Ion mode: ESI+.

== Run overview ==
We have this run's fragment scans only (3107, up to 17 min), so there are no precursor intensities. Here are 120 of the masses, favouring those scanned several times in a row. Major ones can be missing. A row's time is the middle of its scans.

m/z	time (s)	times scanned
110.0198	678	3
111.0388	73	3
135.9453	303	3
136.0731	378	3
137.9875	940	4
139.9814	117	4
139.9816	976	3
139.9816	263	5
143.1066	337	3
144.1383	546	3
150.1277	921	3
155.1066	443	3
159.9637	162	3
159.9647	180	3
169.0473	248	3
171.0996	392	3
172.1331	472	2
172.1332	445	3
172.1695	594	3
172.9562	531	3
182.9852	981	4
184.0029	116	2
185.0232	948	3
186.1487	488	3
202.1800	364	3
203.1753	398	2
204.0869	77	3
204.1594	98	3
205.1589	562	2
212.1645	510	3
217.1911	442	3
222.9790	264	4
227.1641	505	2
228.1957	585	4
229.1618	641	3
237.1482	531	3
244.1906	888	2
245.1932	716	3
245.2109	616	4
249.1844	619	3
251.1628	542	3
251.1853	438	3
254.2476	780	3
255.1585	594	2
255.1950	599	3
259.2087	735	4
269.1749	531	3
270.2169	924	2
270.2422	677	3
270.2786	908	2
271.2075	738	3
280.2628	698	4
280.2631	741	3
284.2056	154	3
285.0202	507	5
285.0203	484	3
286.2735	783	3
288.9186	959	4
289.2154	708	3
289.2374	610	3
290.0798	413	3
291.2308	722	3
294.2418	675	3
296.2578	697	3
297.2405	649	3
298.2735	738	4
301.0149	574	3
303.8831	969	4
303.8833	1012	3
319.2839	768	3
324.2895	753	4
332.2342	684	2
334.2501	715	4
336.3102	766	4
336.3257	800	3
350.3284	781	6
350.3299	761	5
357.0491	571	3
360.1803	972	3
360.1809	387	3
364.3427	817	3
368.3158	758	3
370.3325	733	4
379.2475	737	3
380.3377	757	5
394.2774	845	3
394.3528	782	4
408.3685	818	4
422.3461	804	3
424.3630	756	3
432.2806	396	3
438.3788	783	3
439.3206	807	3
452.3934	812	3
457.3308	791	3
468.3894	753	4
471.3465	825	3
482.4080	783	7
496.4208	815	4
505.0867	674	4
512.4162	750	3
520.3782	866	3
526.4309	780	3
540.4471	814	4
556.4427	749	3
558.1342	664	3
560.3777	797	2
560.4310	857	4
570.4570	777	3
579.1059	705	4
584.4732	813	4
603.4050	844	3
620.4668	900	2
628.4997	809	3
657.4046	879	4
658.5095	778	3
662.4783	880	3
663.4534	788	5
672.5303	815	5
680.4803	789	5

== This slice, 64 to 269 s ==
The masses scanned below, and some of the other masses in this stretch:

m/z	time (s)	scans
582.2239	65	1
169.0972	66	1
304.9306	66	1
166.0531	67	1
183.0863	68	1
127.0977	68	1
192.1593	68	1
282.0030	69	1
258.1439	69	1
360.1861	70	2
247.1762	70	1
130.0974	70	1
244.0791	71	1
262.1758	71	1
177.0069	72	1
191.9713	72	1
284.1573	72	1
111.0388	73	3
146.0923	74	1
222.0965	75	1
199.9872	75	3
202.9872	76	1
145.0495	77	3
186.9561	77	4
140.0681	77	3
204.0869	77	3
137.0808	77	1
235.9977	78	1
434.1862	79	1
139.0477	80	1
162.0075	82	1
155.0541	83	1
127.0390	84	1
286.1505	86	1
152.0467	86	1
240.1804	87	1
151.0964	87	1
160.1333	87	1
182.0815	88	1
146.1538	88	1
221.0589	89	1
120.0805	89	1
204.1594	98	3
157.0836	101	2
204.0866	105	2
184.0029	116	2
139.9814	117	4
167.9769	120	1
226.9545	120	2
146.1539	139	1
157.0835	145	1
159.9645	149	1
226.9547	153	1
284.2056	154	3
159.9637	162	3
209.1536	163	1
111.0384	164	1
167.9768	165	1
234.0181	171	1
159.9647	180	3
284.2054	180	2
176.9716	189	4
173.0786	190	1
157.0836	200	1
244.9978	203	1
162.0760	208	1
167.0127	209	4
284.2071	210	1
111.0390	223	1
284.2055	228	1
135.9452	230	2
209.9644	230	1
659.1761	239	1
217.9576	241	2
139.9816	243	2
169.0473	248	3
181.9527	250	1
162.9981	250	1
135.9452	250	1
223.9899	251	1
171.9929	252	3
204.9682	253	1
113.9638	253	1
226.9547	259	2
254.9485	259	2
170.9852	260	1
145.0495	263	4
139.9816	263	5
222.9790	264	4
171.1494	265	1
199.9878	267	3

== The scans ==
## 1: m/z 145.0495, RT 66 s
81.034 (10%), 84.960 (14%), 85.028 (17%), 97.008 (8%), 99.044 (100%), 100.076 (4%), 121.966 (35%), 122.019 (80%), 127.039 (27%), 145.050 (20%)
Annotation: The ion is C6H9O4+. This scan alone may not settle the call.
Peak formulas, by exact mass: 81.034 C5H5O+ (loss of CH2O2 + H2O); 85.028 C4H5O2+ (loss of C2H4O2); 99.044 C5H7O2+ (loss of CH2O2); 127.039 C6H7O3+ (loss of H2O); 145.050 precursor

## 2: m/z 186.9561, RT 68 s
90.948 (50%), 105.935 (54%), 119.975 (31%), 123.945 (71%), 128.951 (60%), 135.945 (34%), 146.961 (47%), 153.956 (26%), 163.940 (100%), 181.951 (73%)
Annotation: Likely inorganic or metal-containing ion.

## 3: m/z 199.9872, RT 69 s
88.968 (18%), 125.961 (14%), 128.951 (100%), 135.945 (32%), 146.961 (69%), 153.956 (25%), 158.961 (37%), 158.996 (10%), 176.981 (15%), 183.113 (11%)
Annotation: Likely inorganic or metal-containing ion.

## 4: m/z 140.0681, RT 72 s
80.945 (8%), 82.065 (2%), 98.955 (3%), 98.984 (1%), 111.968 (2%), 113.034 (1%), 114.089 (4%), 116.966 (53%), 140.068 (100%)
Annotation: Likely inorganic or metal-containing ion.

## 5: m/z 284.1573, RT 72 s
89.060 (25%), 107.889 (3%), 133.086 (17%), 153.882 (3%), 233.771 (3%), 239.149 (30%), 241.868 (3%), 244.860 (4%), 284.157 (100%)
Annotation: The ion is C11H23N3NaO4+. This ion alone may not settle the call.
Peak formulas, by exact mass: 89.060 C4H9O2+; 133.086 C6H13O3+; 284.157 precursor

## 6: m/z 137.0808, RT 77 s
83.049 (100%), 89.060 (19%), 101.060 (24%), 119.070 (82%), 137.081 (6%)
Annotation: Likely formula C5H12O4 ([M+H]+, ion C5H13O4+). Likely class: Organooxygen compounds.
Structure candidates for C5H12O4 [M+H]+, most likely first: Pentaerythritol, OCC(CO)(CO)CO 0.41; 2-Methylerythritol, CC(O)(CO)C(O)CO 0.12; 2-Deoxy-erythro-pentitol, OCCC(O)C(O)CO 0.07; 2-(hydroxymethyl)-2-methylpropane-1,1,3-triol, CC(CO)(CO)C(O)O 0.06; 3-deoxyarabinitol, OCC(O)CC(O)CO 0.05; something else 0.29
Peak formulas, by exact mass: 83.049 C5H7O+ (loss of 3 H2O); 89.060 C4H9O2+ (loss of CH4O2); 101.060 C5H9O2+ (loss of 2 H2O); 119.070 C5H11O3+ (loss of H2O); 137.081 precursor

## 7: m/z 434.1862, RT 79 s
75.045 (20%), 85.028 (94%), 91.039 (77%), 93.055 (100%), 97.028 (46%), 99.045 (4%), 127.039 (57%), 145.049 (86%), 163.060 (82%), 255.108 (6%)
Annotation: Likely formula C15H28O13 ([M+NH4]+, ion C15H32NO13+). Likely class: Glycerolipids.
Structure candidates for C15H28O13 [M+NH4]+, most likely first: OCC(O)COC1OC(COC2OC(CO)C(O)C(O)C2O)C(O)C(O)C1O 0.09; OCC1OC(OCC(O)COC2OC(CO)C(O)C(O)C2O)C(O)C(O)C1O 0.05; 2-(D-glucopyranosyloxy)-3-hydroxypropyl D-galactopyranoside, OCC(COC1OC(CO)C(O)C(O)C1O)OC1OC(CO)C(O)C(O)C1O 0.04; something else 0.82
Peak formulas, by exact mass: 75.045 C3H7O2+; 85.028 C4H5O2+; 91.039 C3H7O3+; 93.055 C3H9O3+; 97.028 C5H5O2+; 99.045 C5H7O2+; 127.039 C6H7O3+; 145.049 C6H9O4+; 163.060 C6H11O5+; 255.108 C9H19O8+

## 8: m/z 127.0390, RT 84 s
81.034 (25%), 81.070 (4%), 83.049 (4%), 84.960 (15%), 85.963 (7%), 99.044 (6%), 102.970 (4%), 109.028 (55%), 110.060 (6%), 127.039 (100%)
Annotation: The ion is C6H7O3+.
Peak formulas, by exact mass: 81.034 C5H5O+ (loss of CH2O2); 83.049 C5H7O+ (loss of CO2); 99.044 C5H7O2+ (loss of CO); 109.028 C6H5O2+ (loss of H2O); 127.039 precursor

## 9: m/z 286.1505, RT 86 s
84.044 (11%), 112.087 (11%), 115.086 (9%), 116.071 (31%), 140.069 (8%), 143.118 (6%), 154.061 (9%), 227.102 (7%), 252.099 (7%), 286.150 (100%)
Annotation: Likely formula C11H19N5O4 ([M+H]+, ion C11H20N5O4+). Likely class: Carboxylic acids and derivatives.
Structure candidates for C11H19N5O4 [M+H]+, most likely first: NC(N)=NCCCC(NC(=O)C1CCC(=O)N1)C(=O)O 0.17; something else 0.83
Peak formulas, by exact mass: 84.044 C4H6NO+; 112.087 C5H10N3+; 115.086 C5H11N2O+; 116.071 C5H10NO2+; 140.069 C5H8N4O+•; 143.118 C7H15N2O+; 154.061 C6H8N3O2+; 227.102 C10H15N2O4+ (loss of CH5N3); 286.150 precursor

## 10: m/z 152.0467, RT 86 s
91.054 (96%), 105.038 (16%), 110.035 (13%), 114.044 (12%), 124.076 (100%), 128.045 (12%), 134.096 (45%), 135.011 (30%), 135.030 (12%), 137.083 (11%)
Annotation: Small ions: 91.054 C7H7+. Often a marker: 91.054 (benzyl or tropylium); isomers are possible. No formula scored well. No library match.

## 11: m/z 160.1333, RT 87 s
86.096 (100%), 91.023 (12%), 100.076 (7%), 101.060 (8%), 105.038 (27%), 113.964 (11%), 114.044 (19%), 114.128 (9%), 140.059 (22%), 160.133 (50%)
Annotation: The ion is C8H18NO2+. Likely class: Carboxylic acids and derivatives.
Peak formulas, by exact mass: 86.096 C5H12N+ (loss of C3H6O2); 100.076 C5H10NO+ (loss of C3H8O); 101.060 C5H9O2+ (loss of C3H9N); 114.128 C7H16N+ (loss of CH2O2); 160.133 precursor

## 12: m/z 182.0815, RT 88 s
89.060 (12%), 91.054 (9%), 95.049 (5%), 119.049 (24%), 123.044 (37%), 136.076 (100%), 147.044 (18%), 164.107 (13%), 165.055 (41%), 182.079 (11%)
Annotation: [M+H]+ of Tyrosine (C9H11NO3); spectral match. NC(Cc1ccc(O)cc1)C(=O)O. Compound class: Organic acids and derivatives / Carboxylic acids and derivatives.
Peak formulas, by exact mass: 91.054 C7H7+ (loss of C2H5NO3); 95.049 C6H7O+ (loss of C3H5NO2); 119.049 C8H7O+ (loss of CH5NO2); 123.044 C7H7O2+ (loss of C2H5NO); 136.076 C8H10NO+ (loss of CH2O2); 147.044 C9H7O2+ (loss of H2O + NH3); 165.055 C9H9O3+ (loss of NH3); 182.079 precursor

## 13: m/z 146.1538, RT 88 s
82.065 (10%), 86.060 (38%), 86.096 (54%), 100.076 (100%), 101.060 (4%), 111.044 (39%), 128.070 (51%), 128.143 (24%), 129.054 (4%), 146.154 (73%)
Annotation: Likely formula C8H19NO ([M+H]+, ion C8H20NO+). Some main peaks are unassigned, so the spectrum may be mixed.

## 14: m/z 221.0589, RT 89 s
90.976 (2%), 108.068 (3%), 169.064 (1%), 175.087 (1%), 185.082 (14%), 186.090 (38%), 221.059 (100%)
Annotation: Likely formula C10H9ClN4 ([M+H]+, ion C10H10ClN4+).
Structure candidates for C10H9ClN4 [M+H]+, most likely first: 4-N-(6-chloropyridazin-3-yl)benzene-1,4-diamine, Nc1ccc(Nc2ccc(Cl)nn2)cc1 0.22; Nc1ccc(Nc2nccc(Cl)n2)cc1 (in silico) 0.03; something else 0.75
Peak formulas, by exact mass: 185.082 C10H9N4+ (loss of HCl); 186.090 C10H10N4+•; 221.059 precursor

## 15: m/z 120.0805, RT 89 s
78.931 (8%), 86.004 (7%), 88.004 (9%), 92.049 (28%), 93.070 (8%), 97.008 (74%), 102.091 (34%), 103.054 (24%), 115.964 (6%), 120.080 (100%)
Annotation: Tentative composition C8H10N+.

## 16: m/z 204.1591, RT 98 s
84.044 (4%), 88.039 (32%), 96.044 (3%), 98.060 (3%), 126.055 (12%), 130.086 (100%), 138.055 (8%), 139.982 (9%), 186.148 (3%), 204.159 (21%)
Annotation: The ion is C10H22NO3+.
Peak formulas, by exact mass: 84.044 C4H6NO+; 88.039 C3H6NO2+; 130.086 C6H12NO2+ (loss of C4H10O); 204.159 precursor

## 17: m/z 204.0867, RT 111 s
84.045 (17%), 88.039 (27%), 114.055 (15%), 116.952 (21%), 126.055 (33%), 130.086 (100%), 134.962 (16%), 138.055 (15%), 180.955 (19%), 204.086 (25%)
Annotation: The ion is C8H14NO5+.
Peak formulas, by exact mass: 84.045 C4H6NO+; 88.039 C3H6NO2+; 114.055 C5H8NO2+ (loss of C3H6O3); 126.055 C6H8NO2+ (loss of C2H6O3); 130.086 C6H12NO2+ (loss of C2H2O3); 138.055 C7H8NO2+; 204.086 precursor

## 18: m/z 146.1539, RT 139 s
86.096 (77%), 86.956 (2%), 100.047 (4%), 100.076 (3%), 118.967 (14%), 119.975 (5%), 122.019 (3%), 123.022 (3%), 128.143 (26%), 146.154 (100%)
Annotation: Likely formula C8H19NO ([M+H]+, ion C8H20NO+).
Peak formulas, by exact mass: 86.096 C5H12N+ (loss of C3H8O); 128.143 C8H18N+ (loss of H2O); 146.154 precursor

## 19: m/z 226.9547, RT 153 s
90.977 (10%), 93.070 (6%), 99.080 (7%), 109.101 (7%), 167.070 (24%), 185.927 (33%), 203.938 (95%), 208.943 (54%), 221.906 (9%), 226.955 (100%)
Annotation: Likely inorganic or metal-containing ion. This scan alone may not settle the call.

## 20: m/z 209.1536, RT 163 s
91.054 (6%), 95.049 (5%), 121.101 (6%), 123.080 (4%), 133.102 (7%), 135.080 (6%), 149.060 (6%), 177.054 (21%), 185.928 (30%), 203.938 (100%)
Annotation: Likely formula C13H20O2 ([M+H]+, ion C13H21O2+). Some main peaks are unassigned, so the spectrum may be mixed.

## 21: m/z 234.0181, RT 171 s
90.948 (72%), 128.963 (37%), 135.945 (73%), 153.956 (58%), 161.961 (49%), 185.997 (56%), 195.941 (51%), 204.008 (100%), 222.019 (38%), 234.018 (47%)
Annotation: Likely inorganic or metal-containing ion.

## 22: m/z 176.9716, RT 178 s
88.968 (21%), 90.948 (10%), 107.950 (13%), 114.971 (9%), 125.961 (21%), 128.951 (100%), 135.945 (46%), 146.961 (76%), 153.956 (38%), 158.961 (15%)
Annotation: Likely inorganic or metal-containing ion.

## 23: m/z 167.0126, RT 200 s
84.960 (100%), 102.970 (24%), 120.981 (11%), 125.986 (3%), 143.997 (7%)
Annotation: Likely calcium adduct ion: CaC5H7N2O2+.

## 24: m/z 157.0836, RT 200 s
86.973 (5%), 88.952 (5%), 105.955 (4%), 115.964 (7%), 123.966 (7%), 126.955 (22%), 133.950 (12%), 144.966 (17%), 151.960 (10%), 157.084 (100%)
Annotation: The ion is C6H14NaO3+. This ion alone may not settle the call.

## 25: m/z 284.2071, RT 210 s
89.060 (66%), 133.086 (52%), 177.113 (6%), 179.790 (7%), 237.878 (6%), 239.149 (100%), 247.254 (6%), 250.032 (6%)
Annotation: [M+NH4]+ of C12H26O6; best candidate, uncertain: 3,6,9,12,15-Pentaoxaheptadecan-1-ol, CCOCCOCCOCCOCCOCCO. Likely class: Organooxygen compounds.
Structure candidates for C12H26O6 [M+NH4]+, most likely first: 3,6,9,12,15-Pentaoxaheptadecan-1-ol, CCOCCOCCOCCOCCOCCO 0.53; something else 0.47
Peak formulas, by exact mass: 89.060 C4H9O2+; 133.086 C6H13O3+; 239.149 C10H23O6+ (loss of C2H7N)

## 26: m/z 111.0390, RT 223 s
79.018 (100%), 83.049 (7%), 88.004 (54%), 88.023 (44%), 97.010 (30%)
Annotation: No formula scored well. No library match.

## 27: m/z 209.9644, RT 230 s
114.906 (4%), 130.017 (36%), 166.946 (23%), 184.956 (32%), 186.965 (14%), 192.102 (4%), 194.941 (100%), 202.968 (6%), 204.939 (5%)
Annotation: Likely inorganic or metal-containing ion.

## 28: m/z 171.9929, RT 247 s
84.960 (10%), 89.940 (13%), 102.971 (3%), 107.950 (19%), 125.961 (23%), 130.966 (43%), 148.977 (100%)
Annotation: Likely inorganic or metal-containing ion.

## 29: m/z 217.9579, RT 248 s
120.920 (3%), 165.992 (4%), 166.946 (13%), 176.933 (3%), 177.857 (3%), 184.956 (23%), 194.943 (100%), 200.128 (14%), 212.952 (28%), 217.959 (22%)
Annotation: Likely inorganic or metal-containing ion.

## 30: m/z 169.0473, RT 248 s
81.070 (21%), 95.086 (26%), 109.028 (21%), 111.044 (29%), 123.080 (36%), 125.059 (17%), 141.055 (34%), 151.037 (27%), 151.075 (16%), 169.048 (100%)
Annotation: Tentative composition C6H10NaO4+. This spectrum alone may not be enough to confirm it.

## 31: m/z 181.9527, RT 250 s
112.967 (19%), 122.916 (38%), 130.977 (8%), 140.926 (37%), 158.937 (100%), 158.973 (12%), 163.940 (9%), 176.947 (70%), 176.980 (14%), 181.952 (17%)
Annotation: Likely inorganic or metal-containing ion.

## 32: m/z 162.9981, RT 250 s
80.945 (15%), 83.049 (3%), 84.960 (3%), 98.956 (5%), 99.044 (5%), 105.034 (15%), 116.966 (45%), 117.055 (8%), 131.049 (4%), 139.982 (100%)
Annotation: Likely inorganic or metal-containing ion.

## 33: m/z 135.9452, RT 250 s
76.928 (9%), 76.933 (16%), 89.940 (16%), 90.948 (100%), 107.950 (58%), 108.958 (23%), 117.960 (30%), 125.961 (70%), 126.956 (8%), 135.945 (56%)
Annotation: Likely inorganic or metal-containing ion.

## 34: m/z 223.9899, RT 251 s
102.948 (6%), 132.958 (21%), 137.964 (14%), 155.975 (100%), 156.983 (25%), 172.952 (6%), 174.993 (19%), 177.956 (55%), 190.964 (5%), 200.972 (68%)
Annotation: Likely inorganic or metal-containing ion.

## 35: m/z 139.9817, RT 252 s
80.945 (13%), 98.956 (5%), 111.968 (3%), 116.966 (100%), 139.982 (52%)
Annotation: Likely inorganic or metal-containing ion.

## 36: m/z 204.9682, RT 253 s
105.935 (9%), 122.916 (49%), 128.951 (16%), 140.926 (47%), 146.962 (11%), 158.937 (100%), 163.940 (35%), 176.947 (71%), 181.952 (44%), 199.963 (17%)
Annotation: Likely inorganic or metal-containing ion.

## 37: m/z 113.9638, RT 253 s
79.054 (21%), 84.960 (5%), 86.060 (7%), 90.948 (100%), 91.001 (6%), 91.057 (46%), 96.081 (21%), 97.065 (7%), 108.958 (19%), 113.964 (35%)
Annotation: No formula scored well. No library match.

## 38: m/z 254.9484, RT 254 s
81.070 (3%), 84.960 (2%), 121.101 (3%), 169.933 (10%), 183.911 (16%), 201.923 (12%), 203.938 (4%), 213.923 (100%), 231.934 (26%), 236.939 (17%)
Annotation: Likely inorganic or metal-containing ion.

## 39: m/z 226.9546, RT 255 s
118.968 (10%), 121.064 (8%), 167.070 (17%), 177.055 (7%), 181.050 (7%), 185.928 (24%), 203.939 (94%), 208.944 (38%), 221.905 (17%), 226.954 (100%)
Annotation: Losses from the precursor: H2O to 208.944. No formula scored well. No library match.

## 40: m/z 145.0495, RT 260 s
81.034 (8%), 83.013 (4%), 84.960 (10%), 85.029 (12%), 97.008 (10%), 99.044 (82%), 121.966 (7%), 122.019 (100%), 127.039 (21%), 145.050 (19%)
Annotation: The ion is C6H9O4+.
Peak formulas, by exact mass: 81.034 C5H5O+ (loss of CH2O2 + H2O); 83.013 C4H3O2+ (loss of C2H6O2); 85.029 C4H5O2+ (loss of C2H4O2); 99.044 C5H7O2+ (loss of CH2O2); 127.039 C6H7O3+ (loss of H2O); 145.050 precursor

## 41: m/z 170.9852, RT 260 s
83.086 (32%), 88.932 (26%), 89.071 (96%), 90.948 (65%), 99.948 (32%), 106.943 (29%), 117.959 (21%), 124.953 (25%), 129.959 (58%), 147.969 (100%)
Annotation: Likely iron adduct ion: FeC4H7N2O2+.

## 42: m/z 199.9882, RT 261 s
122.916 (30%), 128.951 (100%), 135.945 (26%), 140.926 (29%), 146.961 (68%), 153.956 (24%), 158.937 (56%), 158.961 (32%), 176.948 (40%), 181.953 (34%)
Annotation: Likely inorganic or metal-containing ion.

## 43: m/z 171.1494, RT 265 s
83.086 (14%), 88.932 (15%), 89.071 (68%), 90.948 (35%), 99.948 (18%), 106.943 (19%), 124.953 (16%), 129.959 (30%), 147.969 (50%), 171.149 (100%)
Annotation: Tentative composition C9H19N2O+. This scan alone may not settle the call. Some main peaks are unassigned, so the spectrum may be mixed.

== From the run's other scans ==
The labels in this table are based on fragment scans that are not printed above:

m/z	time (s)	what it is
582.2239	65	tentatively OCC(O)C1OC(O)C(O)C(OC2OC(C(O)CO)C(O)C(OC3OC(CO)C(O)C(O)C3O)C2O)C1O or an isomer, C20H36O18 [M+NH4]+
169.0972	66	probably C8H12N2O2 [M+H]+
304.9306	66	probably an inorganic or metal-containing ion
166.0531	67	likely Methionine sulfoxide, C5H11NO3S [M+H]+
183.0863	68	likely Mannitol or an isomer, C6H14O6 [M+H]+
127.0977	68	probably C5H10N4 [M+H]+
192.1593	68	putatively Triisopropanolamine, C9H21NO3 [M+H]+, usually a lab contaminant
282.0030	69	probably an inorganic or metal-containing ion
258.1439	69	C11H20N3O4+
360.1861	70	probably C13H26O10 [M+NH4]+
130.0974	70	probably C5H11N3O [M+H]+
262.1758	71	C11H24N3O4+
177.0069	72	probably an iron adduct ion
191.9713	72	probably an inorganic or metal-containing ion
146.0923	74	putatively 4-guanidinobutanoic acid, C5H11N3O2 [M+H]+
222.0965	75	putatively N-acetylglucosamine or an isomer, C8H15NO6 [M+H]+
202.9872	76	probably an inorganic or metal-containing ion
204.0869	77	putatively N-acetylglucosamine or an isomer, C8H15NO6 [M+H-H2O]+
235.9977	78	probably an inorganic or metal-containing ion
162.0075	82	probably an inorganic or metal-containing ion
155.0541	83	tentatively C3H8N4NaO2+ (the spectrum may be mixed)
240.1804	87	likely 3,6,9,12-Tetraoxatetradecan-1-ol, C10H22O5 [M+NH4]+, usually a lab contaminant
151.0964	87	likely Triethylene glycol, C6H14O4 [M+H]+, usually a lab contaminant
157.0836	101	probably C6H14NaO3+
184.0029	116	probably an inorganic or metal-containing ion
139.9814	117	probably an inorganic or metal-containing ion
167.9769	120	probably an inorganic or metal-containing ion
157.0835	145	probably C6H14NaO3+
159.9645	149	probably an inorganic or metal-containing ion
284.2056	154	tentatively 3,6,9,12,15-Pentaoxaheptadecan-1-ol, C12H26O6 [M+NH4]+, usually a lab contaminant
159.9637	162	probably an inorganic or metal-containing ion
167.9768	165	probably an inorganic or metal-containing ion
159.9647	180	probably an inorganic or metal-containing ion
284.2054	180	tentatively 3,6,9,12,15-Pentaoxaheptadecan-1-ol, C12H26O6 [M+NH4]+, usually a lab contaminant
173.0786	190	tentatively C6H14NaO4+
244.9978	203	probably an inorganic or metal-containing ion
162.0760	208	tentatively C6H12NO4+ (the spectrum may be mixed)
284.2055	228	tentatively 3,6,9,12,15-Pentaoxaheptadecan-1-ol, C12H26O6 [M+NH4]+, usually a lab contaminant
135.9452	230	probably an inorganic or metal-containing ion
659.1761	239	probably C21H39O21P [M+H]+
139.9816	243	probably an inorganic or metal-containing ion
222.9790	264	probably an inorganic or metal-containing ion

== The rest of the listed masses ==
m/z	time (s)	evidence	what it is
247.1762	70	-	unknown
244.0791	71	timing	probably [M+Na]+ of the molecule that gives 222.0965 (putatively N-acetylglucosamine or an isomer)
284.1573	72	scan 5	probably C11H23N3NaO4+
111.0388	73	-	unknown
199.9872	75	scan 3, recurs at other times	probably an inorganic or metal-containing ion (perhaps background, or a peak's tail)
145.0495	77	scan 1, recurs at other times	probably C6H9O4+ (perhaps background, or a peak's tail)
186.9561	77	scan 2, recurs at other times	probably an inorganic or metal-containing ion (perhaps background, or a peak's tail)
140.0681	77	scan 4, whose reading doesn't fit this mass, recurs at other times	unknown (perhaps background, or a peak's tail)
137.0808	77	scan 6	probably C5H12O4 [M+H]+
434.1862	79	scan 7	probably C15H28O13 [M+NH4]+
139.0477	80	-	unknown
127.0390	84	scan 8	C6H7O3+
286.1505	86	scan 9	probably C11H19N5O4 [M+H]+
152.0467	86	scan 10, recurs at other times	unknown (perhaps background, or a peak's tail)
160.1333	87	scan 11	C8H18NO2+
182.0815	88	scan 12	putatively Tyrosine, C9H11NO3 [M+H]+
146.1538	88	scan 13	probably C8H19NO [M+H]+ (the spectrum may be mixed)
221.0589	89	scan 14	probably C10H9ClN4 [M+H]+
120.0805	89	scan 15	tentatively C8H10N+
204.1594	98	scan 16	C10H22NO3+
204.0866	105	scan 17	C8H14NO5+
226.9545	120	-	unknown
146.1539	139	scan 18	probably C8H19NO [M+H]+
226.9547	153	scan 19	probably an inorganic or metal-containing ion
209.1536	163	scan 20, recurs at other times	probably C13H20O2 [M+H]+ (the spectrum may be mixed) (perhaps background, or a peak's tail)
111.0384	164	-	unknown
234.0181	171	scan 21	probably an inorganic or metal-containing ion
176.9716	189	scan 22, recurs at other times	probably an inorganic or metal-containing ion (perhaps background, or a peak's tail)
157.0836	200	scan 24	probably C6H14NaO3+
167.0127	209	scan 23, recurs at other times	probably a calcium adduct ion (perhaps background, or a peak's tail)
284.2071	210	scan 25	tentatively 3,6,9,12,15-Pentaoxaheptadecan-1-ol, C12H26O6 [M+NH4]+, usually a lab contaminant
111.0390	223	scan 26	unknown
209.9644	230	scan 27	probably an inorganic or metal-containing ion
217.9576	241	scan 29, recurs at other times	probably an inorganic or metal-containing ion (perhaps background, or a peak's tail)
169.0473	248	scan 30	tentatively C6H10NaO4+
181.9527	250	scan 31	probably an inorganic or metal-containing ion
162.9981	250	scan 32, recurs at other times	probably an inorganic or metal-containing ion (perhaps background, or a peak's tail)
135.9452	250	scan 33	probably an inorganic or metal-containing ion
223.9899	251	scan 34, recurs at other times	probably an inorganic or metal-containing ion (perhaps background, or a peak's tail)
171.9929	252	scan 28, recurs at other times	probably an inorganic or metal-containing ion (perhaps background, or a peak's tail)
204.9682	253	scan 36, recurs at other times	probably an inorganic or metal-containing ion (perhaps background, or a peak's tail)
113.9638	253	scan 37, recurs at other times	unknown (perhaps background, or a peak's tail)
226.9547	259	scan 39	unknown
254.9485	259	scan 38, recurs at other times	probably an inorganic or metal-containing ion (perhaps background, or a peak's tail)
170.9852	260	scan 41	probably an iron adduct ion
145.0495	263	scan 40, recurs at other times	C6H9O4+ (perhaps background, or a peak's tail)
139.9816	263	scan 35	probably an inorganic or metal-containing ion
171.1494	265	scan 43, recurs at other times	tentatively C9H19N2O+ (the spectrum may be mixed) (perhaps background, or a peak's tail)
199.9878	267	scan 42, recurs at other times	probably an inorganic or metal-containing ion (perhaps background, or a peak's tail)

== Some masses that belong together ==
- At 75 s, 2 masses probably come from one molecule, putatively N-acetylglucosamine or an isomer (C8H15NO6): 222.0965 [M+H]+ and 244.0791 [M+Na]+.